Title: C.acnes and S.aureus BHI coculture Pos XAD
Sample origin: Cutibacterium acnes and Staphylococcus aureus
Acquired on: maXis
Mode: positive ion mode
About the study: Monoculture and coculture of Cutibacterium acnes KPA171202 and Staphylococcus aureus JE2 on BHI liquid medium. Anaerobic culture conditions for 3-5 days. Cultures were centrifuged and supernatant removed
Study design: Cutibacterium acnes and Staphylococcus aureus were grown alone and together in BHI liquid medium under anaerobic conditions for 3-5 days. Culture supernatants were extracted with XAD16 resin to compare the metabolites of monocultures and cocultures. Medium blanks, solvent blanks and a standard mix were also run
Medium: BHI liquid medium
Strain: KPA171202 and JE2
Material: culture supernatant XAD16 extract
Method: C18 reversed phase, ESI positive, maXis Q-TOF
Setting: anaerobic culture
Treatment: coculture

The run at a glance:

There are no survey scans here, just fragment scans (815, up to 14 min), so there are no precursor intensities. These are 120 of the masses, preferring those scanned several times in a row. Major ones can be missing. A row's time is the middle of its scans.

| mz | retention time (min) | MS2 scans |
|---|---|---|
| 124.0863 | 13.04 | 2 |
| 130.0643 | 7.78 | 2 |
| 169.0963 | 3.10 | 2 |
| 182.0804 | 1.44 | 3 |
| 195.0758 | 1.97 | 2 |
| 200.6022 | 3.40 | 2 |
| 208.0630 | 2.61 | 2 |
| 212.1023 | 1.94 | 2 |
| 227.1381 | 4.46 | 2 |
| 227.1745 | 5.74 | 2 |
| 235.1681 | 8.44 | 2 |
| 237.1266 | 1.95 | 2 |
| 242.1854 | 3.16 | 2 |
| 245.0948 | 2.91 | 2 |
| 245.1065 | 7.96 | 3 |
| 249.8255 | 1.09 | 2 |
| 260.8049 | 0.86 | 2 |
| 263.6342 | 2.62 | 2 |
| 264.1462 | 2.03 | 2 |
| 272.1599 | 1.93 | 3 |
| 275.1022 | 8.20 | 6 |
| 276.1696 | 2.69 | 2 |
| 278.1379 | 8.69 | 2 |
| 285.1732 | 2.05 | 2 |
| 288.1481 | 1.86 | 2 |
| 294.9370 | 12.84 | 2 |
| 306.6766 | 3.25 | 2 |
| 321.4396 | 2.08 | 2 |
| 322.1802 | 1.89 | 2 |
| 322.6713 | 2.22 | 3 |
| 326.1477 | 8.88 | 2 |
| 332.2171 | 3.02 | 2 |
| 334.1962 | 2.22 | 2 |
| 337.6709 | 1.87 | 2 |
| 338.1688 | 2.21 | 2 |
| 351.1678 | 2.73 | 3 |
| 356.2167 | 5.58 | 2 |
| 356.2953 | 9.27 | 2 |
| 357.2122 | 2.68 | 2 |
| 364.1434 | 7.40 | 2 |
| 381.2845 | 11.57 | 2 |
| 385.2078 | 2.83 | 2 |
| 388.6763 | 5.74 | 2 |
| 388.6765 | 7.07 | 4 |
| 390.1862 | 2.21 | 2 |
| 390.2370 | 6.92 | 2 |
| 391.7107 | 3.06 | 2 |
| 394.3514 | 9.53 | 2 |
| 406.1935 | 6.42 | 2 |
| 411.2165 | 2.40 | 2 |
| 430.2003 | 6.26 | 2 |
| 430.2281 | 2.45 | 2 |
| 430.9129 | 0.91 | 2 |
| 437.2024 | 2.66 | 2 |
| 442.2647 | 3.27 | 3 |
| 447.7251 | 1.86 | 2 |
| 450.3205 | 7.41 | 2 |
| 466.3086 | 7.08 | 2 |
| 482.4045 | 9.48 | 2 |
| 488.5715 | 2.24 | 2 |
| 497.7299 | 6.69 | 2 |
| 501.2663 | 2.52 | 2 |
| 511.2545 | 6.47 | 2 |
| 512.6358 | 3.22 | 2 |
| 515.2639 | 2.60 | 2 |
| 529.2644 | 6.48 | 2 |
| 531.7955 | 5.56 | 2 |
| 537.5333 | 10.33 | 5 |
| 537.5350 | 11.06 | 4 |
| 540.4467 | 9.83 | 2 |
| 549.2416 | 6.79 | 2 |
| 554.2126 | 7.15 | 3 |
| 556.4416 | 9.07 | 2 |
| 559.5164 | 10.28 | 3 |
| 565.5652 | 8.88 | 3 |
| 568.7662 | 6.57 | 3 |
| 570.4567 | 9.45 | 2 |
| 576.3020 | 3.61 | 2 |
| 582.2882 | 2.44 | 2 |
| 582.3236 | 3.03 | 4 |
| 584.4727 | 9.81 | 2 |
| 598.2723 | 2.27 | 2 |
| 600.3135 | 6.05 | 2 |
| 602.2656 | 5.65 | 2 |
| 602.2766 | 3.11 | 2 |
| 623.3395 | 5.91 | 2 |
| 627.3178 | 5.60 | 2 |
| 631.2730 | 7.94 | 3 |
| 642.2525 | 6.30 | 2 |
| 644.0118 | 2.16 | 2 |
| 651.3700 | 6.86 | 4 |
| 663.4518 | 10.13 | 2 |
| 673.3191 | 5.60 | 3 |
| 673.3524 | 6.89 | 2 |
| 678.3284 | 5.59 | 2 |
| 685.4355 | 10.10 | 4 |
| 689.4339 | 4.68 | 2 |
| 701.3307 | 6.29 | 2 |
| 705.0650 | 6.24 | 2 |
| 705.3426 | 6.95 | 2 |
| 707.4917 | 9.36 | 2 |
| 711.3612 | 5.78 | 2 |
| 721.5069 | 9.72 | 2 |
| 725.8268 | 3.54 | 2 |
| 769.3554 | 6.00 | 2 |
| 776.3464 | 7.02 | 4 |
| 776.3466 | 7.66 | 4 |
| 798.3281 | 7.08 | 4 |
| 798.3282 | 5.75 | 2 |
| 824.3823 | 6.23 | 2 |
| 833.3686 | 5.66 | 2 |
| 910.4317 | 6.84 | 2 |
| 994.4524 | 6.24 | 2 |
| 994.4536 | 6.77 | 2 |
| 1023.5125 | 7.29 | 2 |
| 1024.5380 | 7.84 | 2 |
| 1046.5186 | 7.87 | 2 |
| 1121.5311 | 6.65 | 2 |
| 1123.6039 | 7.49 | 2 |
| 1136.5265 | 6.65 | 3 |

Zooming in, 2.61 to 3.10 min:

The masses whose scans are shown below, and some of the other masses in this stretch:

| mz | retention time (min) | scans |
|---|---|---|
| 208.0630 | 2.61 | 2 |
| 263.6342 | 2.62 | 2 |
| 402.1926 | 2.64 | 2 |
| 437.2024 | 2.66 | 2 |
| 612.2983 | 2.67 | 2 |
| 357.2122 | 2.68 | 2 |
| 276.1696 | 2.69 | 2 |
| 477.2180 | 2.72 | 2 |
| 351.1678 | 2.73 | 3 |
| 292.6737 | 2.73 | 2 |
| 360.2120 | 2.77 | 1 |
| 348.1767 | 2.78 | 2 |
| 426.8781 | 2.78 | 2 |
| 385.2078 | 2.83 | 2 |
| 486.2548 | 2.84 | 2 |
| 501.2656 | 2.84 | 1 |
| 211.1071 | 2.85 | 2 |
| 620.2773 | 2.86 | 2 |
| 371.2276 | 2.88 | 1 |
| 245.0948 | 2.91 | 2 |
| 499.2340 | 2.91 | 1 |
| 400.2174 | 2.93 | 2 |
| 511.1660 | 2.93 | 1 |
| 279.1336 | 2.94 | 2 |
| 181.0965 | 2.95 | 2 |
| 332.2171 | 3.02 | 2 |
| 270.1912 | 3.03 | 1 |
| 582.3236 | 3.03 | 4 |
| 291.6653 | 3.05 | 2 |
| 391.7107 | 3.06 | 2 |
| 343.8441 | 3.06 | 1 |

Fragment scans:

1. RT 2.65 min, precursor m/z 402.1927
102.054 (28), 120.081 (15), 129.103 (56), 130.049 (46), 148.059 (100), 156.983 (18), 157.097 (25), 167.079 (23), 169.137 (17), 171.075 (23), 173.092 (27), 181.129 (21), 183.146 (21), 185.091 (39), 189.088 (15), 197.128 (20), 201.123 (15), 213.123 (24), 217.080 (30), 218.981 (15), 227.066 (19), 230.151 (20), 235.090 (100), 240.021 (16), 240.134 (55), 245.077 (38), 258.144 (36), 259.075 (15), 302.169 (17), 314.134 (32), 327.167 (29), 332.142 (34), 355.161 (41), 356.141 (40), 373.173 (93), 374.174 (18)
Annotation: Small ions: 171.075 C7H11N2O3+, 130.049 C5H8NO3+, 120.081 C8H10N+, 102.054 C4H8NO2+.

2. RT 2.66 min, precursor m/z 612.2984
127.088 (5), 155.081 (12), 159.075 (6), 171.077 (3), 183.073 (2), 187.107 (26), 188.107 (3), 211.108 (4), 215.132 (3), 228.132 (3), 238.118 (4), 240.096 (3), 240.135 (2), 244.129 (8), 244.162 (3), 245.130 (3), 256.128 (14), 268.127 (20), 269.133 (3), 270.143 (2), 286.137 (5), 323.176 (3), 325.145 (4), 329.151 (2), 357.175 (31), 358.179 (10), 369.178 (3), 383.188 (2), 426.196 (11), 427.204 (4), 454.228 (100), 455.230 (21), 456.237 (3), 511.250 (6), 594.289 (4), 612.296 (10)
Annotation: Ion formula probably C26H42N7O10+. (p = 0.68).
Peak assignments:
612.296 C26H42N7O10+ (precursor)
511.250 C22H35N6O8+
454.228 C20H32N5O7+
426.196 C18H28N5O7+
211.108 C10H15N2O3+
187.107 C8H15N2O3+
155.081 C7H11N2O2+

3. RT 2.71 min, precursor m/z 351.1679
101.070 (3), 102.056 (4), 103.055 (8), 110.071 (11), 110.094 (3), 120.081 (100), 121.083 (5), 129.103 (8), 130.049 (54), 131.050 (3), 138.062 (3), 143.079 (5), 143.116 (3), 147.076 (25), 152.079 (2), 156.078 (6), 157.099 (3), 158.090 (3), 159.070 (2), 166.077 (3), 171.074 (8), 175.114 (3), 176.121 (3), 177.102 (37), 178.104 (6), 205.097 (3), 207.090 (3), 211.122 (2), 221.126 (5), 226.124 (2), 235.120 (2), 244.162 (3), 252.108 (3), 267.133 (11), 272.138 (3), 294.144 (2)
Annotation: Tentatively Gly-Phe-Gln, NCC(=O)NC(Cc1ccccc1)C(=O)NC(CCC(N)=O)C(=O)O or a related isomer (C16H22N4O5, [M+H]+). (p = 0.68).
Peak assignments:
267.133 C13H19N2O4+
177.102 C10H13N2O+
147.076 C5H11N2O3+
130.049 C5H8NO3+
120.081 C8H10N+
110.071 C5H8N3+

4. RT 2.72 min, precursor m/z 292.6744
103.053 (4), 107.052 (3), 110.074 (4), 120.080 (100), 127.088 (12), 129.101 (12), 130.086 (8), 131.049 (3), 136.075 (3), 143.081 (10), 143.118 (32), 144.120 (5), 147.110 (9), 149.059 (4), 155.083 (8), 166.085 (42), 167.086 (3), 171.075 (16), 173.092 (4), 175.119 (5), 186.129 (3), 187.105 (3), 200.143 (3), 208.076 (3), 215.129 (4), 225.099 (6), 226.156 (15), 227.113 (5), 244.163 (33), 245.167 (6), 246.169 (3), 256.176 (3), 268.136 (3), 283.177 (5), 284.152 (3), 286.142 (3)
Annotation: No annotation.

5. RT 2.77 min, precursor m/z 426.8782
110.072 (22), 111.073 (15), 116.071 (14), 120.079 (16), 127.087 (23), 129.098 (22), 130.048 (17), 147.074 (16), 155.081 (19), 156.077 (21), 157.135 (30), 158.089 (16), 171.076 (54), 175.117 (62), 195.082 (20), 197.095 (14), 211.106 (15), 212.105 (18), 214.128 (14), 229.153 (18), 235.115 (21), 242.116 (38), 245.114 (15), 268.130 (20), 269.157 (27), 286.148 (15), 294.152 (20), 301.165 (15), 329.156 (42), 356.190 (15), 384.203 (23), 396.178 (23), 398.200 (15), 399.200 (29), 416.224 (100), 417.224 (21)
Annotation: Small ions: 127.087 C6H11N2O+, 116.071 C5H10NO2+.

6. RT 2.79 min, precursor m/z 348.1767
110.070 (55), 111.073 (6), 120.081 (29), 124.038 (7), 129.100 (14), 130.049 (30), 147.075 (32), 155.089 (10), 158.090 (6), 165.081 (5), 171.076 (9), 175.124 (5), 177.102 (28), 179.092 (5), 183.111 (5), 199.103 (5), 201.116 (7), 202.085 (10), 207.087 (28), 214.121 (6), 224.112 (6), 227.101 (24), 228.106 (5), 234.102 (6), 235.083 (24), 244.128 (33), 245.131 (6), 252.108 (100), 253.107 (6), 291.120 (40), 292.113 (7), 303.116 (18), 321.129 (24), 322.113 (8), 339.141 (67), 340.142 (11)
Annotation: Small ions: 171.076 C7H11N2O3+, 147.075 C5H11N2O3+, 130.049 C5H8NO3+, 120.081 C8H10N+, 110.070 C5H8N3+. Often a marker: 120.081 (phenylalanine immonium), 110.070 (histidine immonium); isomers are possible.

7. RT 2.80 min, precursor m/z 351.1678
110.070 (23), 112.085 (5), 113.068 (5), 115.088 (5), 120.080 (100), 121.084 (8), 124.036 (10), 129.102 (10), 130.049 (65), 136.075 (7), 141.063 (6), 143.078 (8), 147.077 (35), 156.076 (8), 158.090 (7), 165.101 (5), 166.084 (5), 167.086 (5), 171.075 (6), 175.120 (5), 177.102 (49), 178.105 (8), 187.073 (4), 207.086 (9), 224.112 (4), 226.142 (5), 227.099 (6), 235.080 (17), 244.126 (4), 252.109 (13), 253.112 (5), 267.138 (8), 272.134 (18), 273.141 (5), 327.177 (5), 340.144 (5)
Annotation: Tentatively Gly-Phe-Gln, NCC(=O)NC(Cc1ccccc1)C(=O)NC(CCC(N)=O)C(=O)O or a related isomer (C16H22N4O5, [M+H]+). (p = 0.51).
Candidates for C16H22N4O5 [M+H]+, with the chance of each:
Gly-Phe-Gln, NCC(=O)NC(Cc1ccccc1)C(=O)NC(CCC(N)=O)C(=O)O: 35%
not listed: 65%
Peak assignments:
252.109 C12H16N2O4+•
207.086 C9H11N4O2+
177.102 C10H13N2O+
171.075 C7H11N2O3+
167.086 C13H11+
165.101 C9H13N2O+
156.076 C6H10N3O2+
147.077 C5H11N2O3+
136.075 C8H10NO+
129.102 C6H13N2O+
120.080 C8H10N+
110.070 C5H8N3+

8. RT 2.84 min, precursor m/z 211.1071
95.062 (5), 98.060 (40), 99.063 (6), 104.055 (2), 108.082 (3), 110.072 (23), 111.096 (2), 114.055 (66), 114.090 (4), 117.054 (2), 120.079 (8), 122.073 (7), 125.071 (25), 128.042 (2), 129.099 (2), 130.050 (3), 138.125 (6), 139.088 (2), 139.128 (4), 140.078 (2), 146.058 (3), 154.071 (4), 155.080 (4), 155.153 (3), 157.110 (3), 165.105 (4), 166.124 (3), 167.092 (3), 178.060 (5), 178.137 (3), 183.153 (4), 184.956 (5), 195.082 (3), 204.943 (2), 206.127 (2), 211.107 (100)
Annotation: Ion C10H15N2O3+, likely [M+H]+ of C10H14N2O3; structure open. This scan alone may not settle the call. (p = 0.72).
Candidates for C10H14N2O3 [M+H]+, with the chance of each:
Cyclic-Pro-hyp, O=C1C2CC(O)CN2C(=O)C2CCCN12: 26%
not listed: 74%
Peak assignments:
211.107 C10H15N2O3+ (precursor)
130.050 C5H8NO3+
125.071 C6H9N2O+
122.073 C8H10O+•
114.090 C6H12NO+
114.055 C5H8NO2+
98.060 C5H8NO+

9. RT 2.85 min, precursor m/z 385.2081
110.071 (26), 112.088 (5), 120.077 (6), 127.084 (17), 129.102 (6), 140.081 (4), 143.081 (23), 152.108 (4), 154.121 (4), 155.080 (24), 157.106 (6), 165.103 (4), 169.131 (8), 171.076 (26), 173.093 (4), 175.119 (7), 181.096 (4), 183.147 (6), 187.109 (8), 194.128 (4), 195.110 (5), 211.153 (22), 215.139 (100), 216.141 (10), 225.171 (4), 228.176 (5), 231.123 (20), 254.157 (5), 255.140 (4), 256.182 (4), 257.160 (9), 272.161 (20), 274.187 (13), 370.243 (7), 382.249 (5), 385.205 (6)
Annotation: Ion formula probably C17H29N4O6+. (p = 0.56).
Peak assignments:
385.205 C17H29N4O6+ (precursor)
257.160 C11H21N4O3+
256.182 C16H22N3+
231.123 C11H19O5+
215.139 C10H19N2O3+
194.128 C10H16N3O+
181.096 C9H13N2O2+
175.119 C6H15N4O2+
171.076 C7H11N2O3+
143.081 C6H11N2O2+
129.102 C6H13N2O+
120.077 C3H10N3O2+
110.071 C5H8N3+

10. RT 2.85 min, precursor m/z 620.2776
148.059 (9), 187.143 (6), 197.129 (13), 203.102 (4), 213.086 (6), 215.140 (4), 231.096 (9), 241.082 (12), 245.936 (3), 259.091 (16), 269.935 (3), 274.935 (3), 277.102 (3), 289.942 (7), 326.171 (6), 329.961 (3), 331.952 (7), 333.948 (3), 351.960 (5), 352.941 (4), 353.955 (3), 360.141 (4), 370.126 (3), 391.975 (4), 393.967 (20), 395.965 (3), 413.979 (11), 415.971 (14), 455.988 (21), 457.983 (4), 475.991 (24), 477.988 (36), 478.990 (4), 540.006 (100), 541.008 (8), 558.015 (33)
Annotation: Ion C25H42N5O13+, likely [M+H]+ of C25H41N5O13; structure open. Some main peaks are unassigned, so the spectrum may be mixed.

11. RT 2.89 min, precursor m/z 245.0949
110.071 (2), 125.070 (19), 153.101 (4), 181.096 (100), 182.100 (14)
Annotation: Tentatively Cyclo(L-Pro-OMet), C[S+]([O-])CCC1NC(=O)C2CCCN2C1=O or a related isomer (C10H16N2O3S, [M+H]+). (p = 0.63). Class: Carboxylic acids and derivatives.
Peak assignments:
181.096 C9H13N2O2+
125.070 C6H9N2O+

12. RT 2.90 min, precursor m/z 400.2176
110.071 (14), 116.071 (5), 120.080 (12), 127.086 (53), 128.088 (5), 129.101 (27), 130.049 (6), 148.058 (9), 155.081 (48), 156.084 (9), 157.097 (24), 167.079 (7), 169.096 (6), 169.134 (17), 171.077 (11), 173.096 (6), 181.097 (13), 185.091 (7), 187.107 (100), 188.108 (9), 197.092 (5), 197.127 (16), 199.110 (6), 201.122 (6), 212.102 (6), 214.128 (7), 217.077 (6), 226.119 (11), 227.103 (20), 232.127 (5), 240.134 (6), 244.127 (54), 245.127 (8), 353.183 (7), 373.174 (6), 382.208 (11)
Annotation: Ion C17H30N5O6+, likely [M+H]+ of C17H29N5O6; structure open. (p = 0.88). Class: Polypeptides.
Peak assignments:
382.208 C17H28N5O5+
245.127 C14H17N2O2+
240.134 C11H18N3O3+
232.127 C9H18N3O4+
227.103 C10H15N2O4+
226.119 C12H18O4+•
212.102 C9H14N3O3+
201.122 C9H17N2O3+
199.110 C14H15O+
197.092 C9H13N2O3+
187.107 C8H15N2O3+
185.091 C8H13N2O3+
181.097 C9H13N2O2+
173.096 C12H13O+
171.077 C7H11N2O3+
169.134 C9H17N2O+
169.096 C8H13N2O2+
157.097 C7H13N2O2+
155.081 C7H11N2O2+
129.101 C6H13N2O+
127.086 C6H11N2O+
120.080 C8H10N+
116.071 C5H10NO2+
110.071 C5H8N3+

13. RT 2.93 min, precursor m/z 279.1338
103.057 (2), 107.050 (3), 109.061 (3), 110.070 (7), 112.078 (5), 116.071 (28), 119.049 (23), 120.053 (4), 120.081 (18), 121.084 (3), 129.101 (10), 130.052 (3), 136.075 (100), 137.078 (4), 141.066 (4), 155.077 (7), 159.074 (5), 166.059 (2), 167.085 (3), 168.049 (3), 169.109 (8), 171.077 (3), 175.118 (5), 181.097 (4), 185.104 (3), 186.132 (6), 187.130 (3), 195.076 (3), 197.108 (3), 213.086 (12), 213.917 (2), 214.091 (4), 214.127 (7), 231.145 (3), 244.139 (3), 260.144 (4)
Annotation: Tentatively tyrosyl-proline, NC(Cc1ccc(O)cc1)C(=O)N1CCCC1C(=O)O or a related isomer (C14H18N2O4, [M+H]+). (p = 0.51). Class: Carboxylic acids and derivatives.
Peak assignments:
213.086 C9H13N2O4+
136.075 C8H10NO+
129.101 C6H13N2O+
120.081 C8H10N+
119.049 C8H7O+
116.071 C5H10NO2+

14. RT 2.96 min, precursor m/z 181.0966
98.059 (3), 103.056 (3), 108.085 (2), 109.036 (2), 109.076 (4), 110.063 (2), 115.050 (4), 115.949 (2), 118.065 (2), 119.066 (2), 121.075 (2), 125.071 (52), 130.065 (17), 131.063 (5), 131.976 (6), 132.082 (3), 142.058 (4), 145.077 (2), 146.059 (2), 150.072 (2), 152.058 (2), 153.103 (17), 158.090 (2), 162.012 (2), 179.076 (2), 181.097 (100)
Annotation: Ion formula probably C9H13N2O2+. (p = 0.80).
Peak assignments:
181.097 C9H13N2O2+ (precursor)
153.103 C8H13N2O+
146.059 C9H8NO+
125.071 C6H9N2O+
121.075 C7H9N2+
118.065 C8H8N+
115.050 C4H7N2O2+
109.076 C6H9N2+
98.059 C5H8NO+

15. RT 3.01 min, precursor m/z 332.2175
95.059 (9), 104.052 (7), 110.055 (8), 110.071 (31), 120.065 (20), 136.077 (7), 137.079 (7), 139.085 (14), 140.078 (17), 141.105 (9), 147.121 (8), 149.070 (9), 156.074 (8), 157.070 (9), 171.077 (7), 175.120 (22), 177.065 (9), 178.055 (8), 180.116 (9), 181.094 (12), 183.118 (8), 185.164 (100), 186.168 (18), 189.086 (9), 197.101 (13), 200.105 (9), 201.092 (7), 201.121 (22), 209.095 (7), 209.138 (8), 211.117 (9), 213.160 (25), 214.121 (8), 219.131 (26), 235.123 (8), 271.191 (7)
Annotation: Ion formula probably C15H30N3O5+. (p = 0.61).
Candidates for C15H29N3O5 [M+H]+, with the chance of each:
Leu-Val-Thr, CC(C)CC(N)C(=O)NC(C(=O)NC(C(=O)O)C(C)O)C(C)C: 11%
CCCC(NC(=O)C(N)CC(C)C)C(=O)NC(C(=O)O)C(C)O (in silico): 4%
Val-Leu-Thr, CC(C)CC(NC(=O)C(N)C(C)C)C(=O)NC(C(=O)O)C(C)O: 3%
not listed: 82%
Peak assignments:
214.121 C14H16NO+
213.160 C11H21N2O2+
209.138 C9H21O5+
189.086 C7H13N2O4+
185.164 C10H21N2O+
177.065 C9H9N2O2+
171.077 C7H11N2O3+
149.070 C8H9N2O+
139.085 C7H11N2O+
120.065 C4H10NO3+
110.071 C5H8N3+
95.059 C5H7N2+

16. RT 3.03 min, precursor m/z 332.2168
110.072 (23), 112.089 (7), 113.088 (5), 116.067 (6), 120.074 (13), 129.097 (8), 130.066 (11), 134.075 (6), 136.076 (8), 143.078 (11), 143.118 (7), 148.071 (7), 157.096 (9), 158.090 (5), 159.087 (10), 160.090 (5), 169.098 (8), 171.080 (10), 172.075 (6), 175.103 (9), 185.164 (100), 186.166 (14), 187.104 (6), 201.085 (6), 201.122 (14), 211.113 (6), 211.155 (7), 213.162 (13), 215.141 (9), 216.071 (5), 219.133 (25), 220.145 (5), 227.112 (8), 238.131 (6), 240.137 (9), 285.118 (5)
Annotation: Ion formula probably C15H30N3O5+. (p = 0.82).
Peak assignments:
219.133 C9H19N2O4+
201.122 C9H17N2O3+
201.085 C8H13N2O4+
185.164 C10H21N2O+
172.075 C11H10NO+
171.080 C12H11O+
148.071 C4H10N3O3+
136.076 C8H10NO+

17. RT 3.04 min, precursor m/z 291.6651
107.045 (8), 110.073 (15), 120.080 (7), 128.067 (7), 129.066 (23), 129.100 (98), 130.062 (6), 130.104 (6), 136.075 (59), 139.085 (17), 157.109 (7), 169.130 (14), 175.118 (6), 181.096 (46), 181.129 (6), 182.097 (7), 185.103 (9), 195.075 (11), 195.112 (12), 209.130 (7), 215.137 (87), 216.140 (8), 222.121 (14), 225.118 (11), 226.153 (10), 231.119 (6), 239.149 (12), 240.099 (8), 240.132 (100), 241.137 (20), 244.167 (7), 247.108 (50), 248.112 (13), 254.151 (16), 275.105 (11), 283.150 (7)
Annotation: Not annotated.

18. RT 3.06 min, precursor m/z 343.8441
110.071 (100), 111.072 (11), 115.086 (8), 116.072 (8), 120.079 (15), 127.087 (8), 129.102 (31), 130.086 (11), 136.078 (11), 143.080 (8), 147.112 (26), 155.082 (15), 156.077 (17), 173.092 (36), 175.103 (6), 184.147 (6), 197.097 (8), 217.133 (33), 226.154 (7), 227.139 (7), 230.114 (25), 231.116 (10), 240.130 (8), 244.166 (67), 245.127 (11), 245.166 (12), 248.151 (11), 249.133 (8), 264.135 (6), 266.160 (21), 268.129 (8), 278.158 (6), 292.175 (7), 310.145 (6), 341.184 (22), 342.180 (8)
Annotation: Small ions: 127.087 C6H11N2O+, 115.086 C5H11N2O+, 110.071 C5H8N3+. Often a marker: 110.071 (histidine immonium); isomers are possible.

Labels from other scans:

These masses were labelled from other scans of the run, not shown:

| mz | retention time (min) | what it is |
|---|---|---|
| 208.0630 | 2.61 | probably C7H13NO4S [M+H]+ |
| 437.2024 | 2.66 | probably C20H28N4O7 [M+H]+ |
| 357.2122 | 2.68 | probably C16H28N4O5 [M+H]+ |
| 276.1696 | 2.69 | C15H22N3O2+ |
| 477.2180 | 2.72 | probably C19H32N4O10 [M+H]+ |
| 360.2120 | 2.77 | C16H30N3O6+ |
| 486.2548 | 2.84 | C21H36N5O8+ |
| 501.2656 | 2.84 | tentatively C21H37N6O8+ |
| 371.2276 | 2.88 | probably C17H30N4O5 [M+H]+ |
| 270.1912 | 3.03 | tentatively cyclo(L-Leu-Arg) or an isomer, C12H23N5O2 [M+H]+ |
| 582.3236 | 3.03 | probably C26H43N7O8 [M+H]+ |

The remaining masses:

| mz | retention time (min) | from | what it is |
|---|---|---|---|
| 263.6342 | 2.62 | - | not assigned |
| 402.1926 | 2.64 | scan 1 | not assigned |
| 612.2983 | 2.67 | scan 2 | tentatively C26H42N7O10+ |
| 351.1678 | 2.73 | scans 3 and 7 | tentatively Gly-Phe-Gln or an isomer, C16H22N4O5 [M+H]+ |
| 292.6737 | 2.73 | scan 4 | not assigned |
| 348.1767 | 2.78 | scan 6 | not assigned |
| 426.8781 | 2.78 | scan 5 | not assigned |
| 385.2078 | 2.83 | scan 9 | tentatively C17H29N4O6+ |
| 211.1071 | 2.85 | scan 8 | probably C10H14N2O3 [M+H]+ |
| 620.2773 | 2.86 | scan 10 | probably C25H41N5O13 [M+H]+ (the spectrum may be mixed) |
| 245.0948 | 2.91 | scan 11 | tentatively Cyclo(L-Pro-OMet) or an isomer, C10H16N2O3S [M+H]+ |
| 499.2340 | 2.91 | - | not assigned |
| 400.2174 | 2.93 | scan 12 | probably C17H29N5O6 [M+H]+ |
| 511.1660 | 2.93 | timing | probably [2M+Na]+ of the molecule that gives 245.0948 (tentatively Cyclo(L-Pro-OMet) or an isomer) |
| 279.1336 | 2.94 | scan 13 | tentatively tyrosyl-proline or an isomer, C14H18N2O4 [M+H]+ |
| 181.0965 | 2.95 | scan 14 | tentatively C9H13N2O2+ |
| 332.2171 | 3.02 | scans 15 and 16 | tentatively C15H30N3O5+ |
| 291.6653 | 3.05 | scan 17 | not assigned |
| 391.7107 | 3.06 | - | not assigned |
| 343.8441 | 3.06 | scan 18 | not assigned |

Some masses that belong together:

- At 2.91 min, 2 masses probably come from one molecule, tentatively Cyclo(L-Pro-OMet) or an isomer (C10H16N2O3S): 245.0948 [M+H]+ and 511.1660 [2M+Na]+.